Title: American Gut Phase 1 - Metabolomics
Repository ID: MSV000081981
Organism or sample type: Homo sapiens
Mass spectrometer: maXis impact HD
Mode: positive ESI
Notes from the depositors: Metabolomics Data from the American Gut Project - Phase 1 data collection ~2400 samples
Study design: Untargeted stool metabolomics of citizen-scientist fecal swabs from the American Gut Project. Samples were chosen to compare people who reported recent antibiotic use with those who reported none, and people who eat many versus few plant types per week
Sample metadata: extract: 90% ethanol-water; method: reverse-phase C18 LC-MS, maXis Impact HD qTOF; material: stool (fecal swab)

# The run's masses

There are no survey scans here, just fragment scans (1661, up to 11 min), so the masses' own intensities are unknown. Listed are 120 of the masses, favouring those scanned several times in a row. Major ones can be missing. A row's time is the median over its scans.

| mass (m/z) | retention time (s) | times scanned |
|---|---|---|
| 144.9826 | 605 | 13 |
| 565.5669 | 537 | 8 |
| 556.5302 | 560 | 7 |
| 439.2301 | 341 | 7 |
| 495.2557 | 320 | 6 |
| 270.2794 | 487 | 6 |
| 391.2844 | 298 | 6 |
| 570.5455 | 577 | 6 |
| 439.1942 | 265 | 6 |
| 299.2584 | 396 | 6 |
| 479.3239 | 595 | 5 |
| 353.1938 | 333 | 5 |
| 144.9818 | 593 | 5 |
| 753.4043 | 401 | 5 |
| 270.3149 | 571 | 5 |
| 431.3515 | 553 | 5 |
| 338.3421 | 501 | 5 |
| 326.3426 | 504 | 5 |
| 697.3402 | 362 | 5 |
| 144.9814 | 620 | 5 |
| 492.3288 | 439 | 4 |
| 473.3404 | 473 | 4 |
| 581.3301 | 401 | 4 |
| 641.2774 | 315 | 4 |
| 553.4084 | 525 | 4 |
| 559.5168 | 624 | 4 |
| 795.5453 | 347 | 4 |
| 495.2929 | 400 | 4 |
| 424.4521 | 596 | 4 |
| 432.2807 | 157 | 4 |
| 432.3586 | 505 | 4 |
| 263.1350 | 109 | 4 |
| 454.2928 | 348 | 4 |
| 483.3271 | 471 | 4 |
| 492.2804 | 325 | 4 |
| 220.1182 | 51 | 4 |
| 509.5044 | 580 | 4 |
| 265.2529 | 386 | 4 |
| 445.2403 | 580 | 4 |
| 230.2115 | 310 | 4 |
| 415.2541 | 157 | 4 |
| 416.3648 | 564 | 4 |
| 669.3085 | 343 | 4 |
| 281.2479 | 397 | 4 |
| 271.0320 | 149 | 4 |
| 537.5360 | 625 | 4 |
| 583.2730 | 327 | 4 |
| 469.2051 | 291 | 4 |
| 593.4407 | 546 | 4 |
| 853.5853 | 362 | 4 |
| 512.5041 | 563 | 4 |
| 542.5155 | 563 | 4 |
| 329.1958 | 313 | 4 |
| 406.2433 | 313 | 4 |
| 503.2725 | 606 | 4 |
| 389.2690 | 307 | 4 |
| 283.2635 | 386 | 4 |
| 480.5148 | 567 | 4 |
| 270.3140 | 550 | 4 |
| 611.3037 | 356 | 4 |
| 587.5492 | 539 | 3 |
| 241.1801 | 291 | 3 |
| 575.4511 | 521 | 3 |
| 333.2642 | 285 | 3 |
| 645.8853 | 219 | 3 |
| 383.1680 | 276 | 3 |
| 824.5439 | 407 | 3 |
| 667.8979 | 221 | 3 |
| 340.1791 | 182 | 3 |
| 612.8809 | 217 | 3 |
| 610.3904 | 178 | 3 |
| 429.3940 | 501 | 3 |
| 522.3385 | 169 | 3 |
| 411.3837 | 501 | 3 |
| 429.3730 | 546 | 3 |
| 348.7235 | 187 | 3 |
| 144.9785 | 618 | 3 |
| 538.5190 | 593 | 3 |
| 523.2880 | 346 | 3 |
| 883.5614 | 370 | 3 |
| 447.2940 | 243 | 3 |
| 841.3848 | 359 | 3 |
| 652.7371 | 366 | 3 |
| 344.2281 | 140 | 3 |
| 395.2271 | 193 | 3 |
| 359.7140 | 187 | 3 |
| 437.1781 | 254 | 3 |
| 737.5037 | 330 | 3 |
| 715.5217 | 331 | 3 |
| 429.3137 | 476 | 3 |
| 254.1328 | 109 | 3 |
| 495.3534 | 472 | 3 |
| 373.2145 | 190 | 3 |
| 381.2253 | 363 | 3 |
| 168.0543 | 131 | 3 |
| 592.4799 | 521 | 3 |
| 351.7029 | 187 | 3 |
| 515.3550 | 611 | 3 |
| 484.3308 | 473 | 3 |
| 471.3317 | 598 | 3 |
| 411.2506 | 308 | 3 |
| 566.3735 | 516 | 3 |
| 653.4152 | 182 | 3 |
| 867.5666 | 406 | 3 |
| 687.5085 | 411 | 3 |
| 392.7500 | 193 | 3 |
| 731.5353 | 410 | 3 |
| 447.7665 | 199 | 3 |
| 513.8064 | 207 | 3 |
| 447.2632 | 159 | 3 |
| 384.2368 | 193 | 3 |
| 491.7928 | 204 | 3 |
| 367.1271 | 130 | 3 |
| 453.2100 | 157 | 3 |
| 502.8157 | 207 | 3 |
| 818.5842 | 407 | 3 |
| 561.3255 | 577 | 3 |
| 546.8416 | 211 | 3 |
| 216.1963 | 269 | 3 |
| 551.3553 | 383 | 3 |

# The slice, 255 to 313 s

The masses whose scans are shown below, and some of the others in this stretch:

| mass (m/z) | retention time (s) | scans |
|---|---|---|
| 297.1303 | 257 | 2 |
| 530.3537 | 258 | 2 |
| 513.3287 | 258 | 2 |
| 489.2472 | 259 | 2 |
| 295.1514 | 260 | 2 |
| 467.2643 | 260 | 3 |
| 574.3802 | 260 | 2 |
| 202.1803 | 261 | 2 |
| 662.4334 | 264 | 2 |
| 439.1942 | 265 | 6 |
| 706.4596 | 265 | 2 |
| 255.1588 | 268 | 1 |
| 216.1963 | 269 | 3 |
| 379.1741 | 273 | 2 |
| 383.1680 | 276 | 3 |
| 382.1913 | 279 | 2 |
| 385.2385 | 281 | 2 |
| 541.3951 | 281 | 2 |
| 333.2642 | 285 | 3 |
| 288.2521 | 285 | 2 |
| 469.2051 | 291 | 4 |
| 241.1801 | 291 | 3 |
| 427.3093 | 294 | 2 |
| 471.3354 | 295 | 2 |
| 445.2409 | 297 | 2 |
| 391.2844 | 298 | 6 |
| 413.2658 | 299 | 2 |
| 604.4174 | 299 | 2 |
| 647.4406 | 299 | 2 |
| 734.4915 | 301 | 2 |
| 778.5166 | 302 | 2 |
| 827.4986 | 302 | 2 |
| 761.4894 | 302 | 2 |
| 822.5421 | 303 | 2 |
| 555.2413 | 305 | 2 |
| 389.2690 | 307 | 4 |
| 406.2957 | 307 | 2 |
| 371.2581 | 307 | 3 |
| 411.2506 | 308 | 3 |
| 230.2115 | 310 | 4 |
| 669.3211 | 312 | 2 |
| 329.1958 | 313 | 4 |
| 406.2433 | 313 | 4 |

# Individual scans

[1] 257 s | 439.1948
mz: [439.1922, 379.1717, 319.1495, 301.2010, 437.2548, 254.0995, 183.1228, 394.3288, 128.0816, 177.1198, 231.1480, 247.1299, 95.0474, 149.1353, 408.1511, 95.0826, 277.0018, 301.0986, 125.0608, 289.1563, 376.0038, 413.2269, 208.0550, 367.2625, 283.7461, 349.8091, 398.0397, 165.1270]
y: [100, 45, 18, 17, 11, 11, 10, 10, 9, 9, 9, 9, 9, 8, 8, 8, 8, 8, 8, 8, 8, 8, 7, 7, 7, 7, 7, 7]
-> Tentative composition C20H32NaO9+. This scan alone may not settle the call.

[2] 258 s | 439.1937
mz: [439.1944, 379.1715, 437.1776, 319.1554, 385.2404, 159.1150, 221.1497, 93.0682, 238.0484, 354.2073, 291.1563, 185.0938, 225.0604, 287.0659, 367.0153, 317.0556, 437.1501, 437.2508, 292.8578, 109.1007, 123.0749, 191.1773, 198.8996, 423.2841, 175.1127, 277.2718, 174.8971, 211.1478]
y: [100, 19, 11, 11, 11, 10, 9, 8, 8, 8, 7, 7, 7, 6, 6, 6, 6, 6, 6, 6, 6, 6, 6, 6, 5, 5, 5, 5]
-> Tentative composition C20H32NaO9+.

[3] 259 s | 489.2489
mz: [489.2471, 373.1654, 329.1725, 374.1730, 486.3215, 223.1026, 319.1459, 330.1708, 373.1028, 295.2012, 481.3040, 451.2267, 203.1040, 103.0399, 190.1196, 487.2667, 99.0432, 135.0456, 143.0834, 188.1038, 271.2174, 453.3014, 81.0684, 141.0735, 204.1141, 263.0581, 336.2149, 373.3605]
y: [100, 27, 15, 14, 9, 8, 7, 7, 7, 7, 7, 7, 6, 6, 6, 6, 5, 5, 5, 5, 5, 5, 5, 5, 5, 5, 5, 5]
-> Tentative composition C25H38NaO8+. This scan alone may not settle the call.

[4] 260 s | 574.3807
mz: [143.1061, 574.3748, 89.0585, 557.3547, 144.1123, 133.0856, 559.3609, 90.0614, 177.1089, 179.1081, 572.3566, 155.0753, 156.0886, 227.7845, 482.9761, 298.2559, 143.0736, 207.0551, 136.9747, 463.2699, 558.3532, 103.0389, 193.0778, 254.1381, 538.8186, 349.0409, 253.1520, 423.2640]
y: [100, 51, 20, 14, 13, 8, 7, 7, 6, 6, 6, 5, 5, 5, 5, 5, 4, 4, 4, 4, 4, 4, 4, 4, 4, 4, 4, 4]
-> The ion is C26H56NO12+. This scan alone may not settle the call. (p = 0.94).
Peak formulas, by exact mass:
  m/z 103.0389 C4H7O3+
  m/z 133.0856 C6H13O3+
  m/z 143.1061 C8H15O2+
  m/z 557.3547 C26H53O12+
  m/z 574.3748 precursor

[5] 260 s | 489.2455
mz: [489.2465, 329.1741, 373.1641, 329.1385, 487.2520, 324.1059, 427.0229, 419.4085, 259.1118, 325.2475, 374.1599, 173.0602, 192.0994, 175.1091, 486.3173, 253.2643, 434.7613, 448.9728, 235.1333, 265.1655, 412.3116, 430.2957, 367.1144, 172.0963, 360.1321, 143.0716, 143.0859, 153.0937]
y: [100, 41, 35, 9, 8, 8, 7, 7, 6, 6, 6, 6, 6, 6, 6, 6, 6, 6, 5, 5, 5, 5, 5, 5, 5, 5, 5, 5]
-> Tentative composition C25H38NaO8+. This scan alone may not settle the call.

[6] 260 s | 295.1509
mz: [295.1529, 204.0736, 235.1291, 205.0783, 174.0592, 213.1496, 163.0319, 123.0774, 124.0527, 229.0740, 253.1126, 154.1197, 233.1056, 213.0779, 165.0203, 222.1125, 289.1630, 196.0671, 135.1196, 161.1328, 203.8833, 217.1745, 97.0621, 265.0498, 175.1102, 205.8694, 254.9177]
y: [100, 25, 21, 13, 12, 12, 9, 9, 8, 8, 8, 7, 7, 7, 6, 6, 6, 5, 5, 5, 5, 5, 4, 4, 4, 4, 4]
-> Tentative composition C14H24NaO5+. This scan alone may not settle the call.

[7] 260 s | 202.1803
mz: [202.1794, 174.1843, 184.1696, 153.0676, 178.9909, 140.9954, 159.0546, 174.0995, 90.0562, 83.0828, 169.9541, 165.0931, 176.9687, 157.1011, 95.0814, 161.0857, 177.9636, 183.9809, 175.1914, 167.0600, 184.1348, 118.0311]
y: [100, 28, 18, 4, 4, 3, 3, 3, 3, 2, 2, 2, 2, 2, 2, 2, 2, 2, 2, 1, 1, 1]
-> Ion C11H24NO2+, likely [M+H]+ of C11H23NO2; structure open. This scan alone may not settle the call. (p = 0.89).
Peak formulas, by exact mass:
  m/z 174.1843 C10H24NO+
  m/z 184.1696 C11H22NO+
  m/z 202.1794 precursor
Possible structures for C11H23NO2 [M+H]+ (probability):
  CCCCCCCCN(C=O)CCO (in silico): 16%
  not listed: 84%

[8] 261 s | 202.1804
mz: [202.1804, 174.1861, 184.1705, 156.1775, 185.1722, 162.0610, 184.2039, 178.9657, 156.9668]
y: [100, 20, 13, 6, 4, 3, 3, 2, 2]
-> The ion is C11H24NO2+. This scan alone may not settle the call.

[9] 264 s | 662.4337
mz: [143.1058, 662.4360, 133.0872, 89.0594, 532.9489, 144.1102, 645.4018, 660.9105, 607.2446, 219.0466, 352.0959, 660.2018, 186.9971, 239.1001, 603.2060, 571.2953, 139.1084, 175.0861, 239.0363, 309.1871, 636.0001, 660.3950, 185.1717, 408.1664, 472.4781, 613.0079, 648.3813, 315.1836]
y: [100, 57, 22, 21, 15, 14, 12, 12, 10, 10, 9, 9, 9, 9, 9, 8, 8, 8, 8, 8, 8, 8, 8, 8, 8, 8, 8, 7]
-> Small ions: 89.0594 C4H9O2+. Possible markers: 89.0594 (polyethylene glycol unit). No formula scored well. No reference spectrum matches.

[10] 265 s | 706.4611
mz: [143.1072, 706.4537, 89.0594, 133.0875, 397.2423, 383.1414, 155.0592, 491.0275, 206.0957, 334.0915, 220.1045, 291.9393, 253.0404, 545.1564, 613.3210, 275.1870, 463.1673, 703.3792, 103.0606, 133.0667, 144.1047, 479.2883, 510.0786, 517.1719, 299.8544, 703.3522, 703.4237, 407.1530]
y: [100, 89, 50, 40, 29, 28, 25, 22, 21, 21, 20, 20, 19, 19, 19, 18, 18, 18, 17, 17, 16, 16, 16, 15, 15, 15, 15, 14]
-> Tentative composition C32H68NO15+. This scan alone may not settle the call.

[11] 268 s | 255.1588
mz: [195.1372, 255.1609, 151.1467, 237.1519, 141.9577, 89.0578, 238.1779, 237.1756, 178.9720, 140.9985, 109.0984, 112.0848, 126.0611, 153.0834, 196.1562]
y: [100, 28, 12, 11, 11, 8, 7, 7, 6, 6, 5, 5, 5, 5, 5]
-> Tentative composition C14H23O4+. (p = 0.64).
Peak formulas, by exact mass:
  m/z 195.1372 C12H19O2+
  m/z 255.1609 precursor

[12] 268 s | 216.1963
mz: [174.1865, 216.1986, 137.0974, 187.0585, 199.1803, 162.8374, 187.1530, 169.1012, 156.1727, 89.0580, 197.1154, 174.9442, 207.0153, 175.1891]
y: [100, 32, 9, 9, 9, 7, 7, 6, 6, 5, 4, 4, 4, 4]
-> The ion is C12H26NO2+. This scan alone may not settle the call.

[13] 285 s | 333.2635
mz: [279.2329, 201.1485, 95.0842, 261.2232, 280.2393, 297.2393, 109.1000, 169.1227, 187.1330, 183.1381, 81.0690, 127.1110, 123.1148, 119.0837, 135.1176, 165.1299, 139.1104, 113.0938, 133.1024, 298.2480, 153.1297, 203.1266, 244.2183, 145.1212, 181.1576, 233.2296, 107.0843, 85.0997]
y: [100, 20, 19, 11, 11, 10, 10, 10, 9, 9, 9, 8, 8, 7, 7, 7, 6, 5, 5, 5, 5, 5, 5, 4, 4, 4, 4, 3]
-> Ion C18H37O5+, likely [M+H]+ of C18H36O5; structure open. (p = 0.98). Likely class: Fatty Acyls.
Peak formulas, by exact mass:
  m/z 81.0690 C6H9+
  m/z 109.1000 C8H13+
  m/z 127.1110 C8H15O+
  m/z 135.1176 C10H15+
  m/z 145.1212 C8H17O2+
  m/z 169.1227 C10H17O2+
  m/z 181.1576 C12H21O+
  m/z 183.1381 C11H19O2+
  m/z 187.1330 C10H19O3+
  m/z 201.1485 C11H21O3+
  m/z 203.1266 C10H19O4+
  m/z 279.2329 C18H31O2+
Possible structures for C18H36O5 [M+H]+ (probability):
  10,11,12-trihydroxyoctadecanoic acid, CCCCCCC(O)C(O)C(O)CCCCCCCCC(=O)O: 9%
  9,11,12-trihydroxyoctadecanoic acid, CCCCCCC(O)C(O)CC(O)CCCCCCCC(=O)O: 4%
  9,10,12-trihydroxyoctadecanoic acid, CCCCCCC(O)CC(O)C(O)CCCCCCCC(=O)O: 4%
  Isophloionolic acid, O=C(O)CCCCCCCC(O)C(O)CCCCCCCCO: 3%
  not listed: 80%

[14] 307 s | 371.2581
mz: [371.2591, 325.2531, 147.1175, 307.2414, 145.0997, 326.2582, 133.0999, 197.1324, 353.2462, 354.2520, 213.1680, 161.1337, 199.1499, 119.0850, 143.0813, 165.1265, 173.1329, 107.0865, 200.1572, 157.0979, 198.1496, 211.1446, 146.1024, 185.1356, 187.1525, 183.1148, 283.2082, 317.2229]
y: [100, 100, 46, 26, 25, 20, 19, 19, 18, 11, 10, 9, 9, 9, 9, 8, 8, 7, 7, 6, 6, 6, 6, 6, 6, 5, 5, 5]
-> The ion is C24H35O3+. (p = 1.00). Likely class: Steroids and steroid derivatives. May be an in-source fragment.
Peak formulas, by exact mass:
  m/z 119.0850 C9H11+
  m/z 147.1175 C11H15+
  m/z 165.1265 C11H17O+
  m/z 173.1329 C13H17+
  m/z 197.1324 C15H17+
  m/z 307.2414 C23H31+
  m/z 325.2531 C23H33O+
  m/z 353.2462 C24H33O2+
  m/z 371.2591 precursor

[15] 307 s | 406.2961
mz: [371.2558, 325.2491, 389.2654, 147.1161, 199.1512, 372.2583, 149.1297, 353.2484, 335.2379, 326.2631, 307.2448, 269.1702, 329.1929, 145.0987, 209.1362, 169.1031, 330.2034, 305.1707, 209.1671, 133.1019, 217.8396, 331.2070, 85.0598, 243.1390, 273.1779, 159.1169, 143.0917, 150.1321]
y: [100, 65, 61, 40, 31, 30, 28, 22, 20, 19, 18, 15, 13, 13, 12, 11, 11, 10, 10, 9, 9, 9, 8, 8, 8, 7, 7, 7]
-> The ion is C24H40NO4+. This scan alone may not settle the call.

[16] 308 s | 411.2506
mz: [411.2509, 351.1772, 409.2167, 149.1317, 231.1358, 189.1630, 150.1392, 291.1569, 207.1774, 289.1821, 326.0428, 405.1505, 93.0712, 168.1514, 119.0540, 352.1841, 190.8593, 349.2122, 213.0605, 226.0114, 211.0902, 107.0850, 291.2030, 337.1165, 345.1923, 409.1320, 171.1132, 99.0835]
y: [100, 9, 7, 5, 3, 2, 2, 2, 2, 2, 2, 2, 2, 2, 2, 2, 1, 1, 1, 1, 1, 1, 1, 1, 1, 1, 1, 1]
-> Tentative composition C24H36NaO4+. This scan alone may not settle the call.

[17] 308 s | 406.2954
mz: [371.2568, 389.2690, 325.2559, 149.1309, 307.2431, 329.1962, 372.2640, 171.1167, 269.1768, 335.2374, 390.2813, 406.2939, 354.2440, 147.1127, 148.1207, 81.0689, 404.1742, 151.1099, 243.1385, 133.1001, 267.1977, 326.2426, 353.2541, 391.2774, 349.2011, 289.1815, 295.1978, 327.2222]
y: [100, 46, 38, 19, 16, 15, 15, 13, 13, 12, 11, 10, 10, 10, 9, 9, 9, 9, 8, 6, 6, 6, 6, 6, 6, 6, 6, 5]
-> Ion C24H40NO4+, likely [M+NH4]+ of C24H36O4; structure open. (p = 0.92). Likely class: Steroids and steroid derivatives.
Peak formulas, by exact mass:
  m/z 81.0689 C6H9+
  m/z 133.1001 C10H13+
  m/z 171.1167 C13H15+
  m/z 307.2431 C23H31+
  m/z 335.2374 C24H31O+
  m/z 354.2440 C23H32NO2+
  m/z 371.2568 C24H35O3+
  m/z 372.2640 C24H36O3+•
  m/z 389.2690 C24H37O4+
  m/z 406.2939 precursor
Possible structures for C24H36O4 [M+NH4]+ (probability):
  3,12-Diketocholanic acid, CC(CCC(=O)O)C1CCC2C3CCC4CC(=O)CCC4(C)C3CC(=O)C12C: 40%
  3,7-Diketocholanic acid, CC(CCC(=O)O)C1CCC2C3C(=O)CC4CC(=O)CCC4(C)C3CCC12C: 3%
  not listed: 57%

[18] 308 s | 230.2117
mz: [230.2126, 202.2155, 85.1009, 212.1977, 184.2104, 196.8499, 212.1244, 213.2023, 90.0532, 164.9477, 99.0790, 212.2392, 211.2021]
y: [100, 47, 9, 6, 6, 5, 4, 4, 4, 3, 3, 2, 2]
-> Ion C13H28NO2+, likely [M+H]+ of C13H27NO2; structure open. This scan alone may not settle the call. (p = 0.90).
Peak formulas, by exact mass:
  m/z 85.1009 C6H13+
  m/z 202.2155 C12H28NO+
  m/z 230.2126 precursor

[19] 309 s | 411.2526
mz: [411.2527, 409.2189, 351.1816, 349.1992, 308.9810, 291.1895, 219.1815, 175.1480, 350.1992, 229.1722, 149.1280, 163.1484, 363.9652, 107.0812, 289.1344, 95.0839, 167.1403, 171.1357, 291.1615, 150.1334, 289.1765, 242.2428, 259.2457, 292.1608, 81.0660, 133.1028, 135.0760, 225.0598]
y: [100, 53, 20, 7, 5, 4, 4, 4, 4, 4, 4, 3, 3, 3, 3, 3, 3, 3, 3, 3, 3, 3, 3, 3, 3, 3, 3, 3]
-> Comes out with scan 17, and together they fit one molecule, C24H36O4, as [M+NH4]+ there and [M+Na]+ here. That would make the ion C24H36NaO4+.

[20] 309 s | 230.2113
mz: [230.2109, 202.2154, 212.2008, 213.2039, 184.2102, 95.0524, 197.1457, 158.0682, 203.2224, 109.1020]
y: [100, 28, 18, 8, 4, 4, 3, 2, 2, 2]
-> Ion C13H28NO2+, likely [M+H]+ of C13H27NO2; structure open. This scan alone may not settle the call. (p = 0.87).
Peak formulas, by exact mass:
  m/z 109.1020 C8H13+
  m/z 202.2154 C12H28NO+
  m/z 212.2008 C13H26NO+
  m/z 230.2109 precursor

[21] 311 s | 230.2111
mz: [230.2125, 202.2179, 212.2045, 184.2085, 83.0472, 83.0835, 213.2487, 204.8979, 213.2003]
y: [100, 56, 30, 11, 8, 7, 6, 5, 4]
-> The ion is C13H28NO2+. This scan alone may not settle the call.

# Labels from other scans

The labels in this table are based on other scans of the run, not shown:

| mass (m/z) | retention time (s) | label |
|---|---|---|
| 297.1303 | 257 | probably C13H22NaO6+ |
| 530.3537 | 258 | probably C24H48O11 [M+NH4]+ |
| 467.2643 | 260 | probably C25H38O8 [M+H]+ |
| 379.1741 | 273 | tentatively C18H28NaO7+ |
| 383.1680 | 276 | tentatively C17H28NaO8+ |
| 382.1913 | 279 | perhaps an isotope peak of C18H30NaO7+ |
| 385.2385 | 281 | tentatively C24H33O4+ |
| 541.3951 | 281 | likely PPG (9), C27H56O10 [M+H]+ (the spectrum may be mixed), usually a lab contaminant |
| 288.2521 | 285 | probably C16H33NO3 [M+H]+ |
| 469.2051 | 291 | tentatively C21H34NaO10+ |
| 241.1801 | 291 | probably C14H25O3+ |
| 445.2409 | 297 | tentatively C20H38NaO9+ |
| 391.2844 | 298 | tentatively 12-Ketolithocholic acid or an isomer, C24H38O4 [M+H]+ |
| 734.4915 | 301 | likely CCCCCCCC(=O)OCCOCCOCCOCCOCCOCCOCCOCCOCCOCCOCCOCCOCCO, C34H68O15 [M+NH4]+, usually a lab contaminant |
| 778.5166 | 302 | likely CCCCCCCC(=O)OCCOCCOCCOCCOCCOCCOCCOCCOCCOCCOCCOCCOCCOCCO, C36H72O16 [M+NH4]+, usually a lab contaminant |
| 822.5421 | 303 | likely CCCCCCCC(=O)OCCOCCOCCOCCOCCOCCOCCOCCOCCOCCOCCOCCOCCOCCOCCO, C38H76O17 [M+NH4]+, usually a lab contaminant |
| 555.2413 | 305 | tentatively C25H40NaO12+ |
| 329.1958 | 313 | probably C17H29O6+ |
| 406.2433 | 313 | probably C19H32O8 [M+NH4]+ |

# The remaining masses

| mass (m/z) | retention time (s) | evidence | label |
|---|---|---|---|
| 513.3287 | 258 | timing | probably [M+H]+ of the molecule that gives 530.3537 (C24H48O11) |
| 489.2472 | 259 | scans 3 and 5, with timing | probably [M+Na]+ of the molecule that gives 467.2643 (C25H38O8) |
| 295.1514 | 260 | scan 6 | tentatively C14H24NaO5+ |
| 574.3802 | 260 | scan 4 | probably C26H56NO12+ |
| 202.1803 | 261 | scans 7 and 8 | probably C11H23NO2 [M+H]+ |
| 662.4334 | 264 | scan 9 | unknown |
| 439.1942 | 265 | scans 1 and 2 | tentatively C20H32NaO9+ |
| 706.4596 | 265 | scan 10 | tentatively C32H68NO15+ |
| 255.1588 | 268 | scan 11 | tentatively C14H23O4+ |
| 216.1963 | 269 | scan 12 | probably C12H26NO2+ |
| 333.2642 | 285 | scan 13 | probably C18H36O5 [M+H]+ |
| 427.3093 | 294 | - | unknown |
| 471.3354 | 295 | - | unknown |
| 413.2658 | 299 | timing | probably [M+Na]+ of the molecule that gives 391.2844 (tentatively 12-Ketolithocholic acid or an isomer) |
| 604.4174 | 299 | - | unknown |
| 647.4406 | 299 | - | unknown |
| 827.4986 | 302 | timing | probably [M+Na]+ of the molecule that gives 822.5421 (C38H76O17), usually a lab contaminant |
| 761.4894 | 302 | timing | probably [M+H]+ of the molecule that gives 778.5166 (C36H72O16), usually a lab contaminant |
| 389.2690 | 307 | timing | probably [M+H]+ of the molecule that gives 406.2957 (C24H36O4) |
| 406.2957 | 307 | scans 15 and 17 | probably C24H36O4 [M+NH4]+ |
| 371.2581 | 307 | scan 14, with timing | probably [M+H-H2O]+ of the molecule that gives 406.2957 (C24H36O4) |
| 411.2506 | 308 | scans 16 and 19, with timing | probably [M+Na]+ of the molecule that gives 406.2957 (C24H36O4) |
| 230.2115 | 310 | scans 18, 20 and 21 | probably C13H27NO2 [M+H]+ |
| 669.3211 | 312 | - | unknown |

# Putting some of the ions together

- At 258 s, 2 masses probably come from one molecule, C24H48O11: 530.3537 [M+NH4]+ and 513.3287 [M+H]+.
- At 260 s, 2 masses probably come from one molecule, C25H38O8: 467.2643 [M+H]+ and 489.2472 [M+Na]+.
- At 298 s, 2 masses probably come from one molecule, tentatively 12-Ketolithocholic acid or an isomer (C24H38O4): 391.2844 [M+H]+ and 413.2658 [M+Na]+.
- At 302 s, 2 masses probably come from one molecule, likely CCCCCCCC(=O)OCCOCCOCCOCCOCCOCCOCCOCCOCCOCCOCCOCCOCCOCCO (C36H72O16), usually a lab contaminant: 778.5166 [M+NH4]+ and 761.4894 [M+H]+.
- At 303 s, 2 masses probably come from one molecule, likely CCCCCCCC(=O)OCCOCCOCCOCCOCCOCCOCCOCCOCCOCCOCCOCCOCCOCCOCCO (C38H76O17), usually a lab contaminant: 822.5421 [M+NH4]+ and 827.4986 [M+Na]+.
- At 307 s, 4 masses probably come from one molecule, C24H36O4: 406.2957 [M+NH4]+, 389.2690 [M+H]+, 411.2506 [M+Na]+ and 371.2581 [M+H-H2O]+.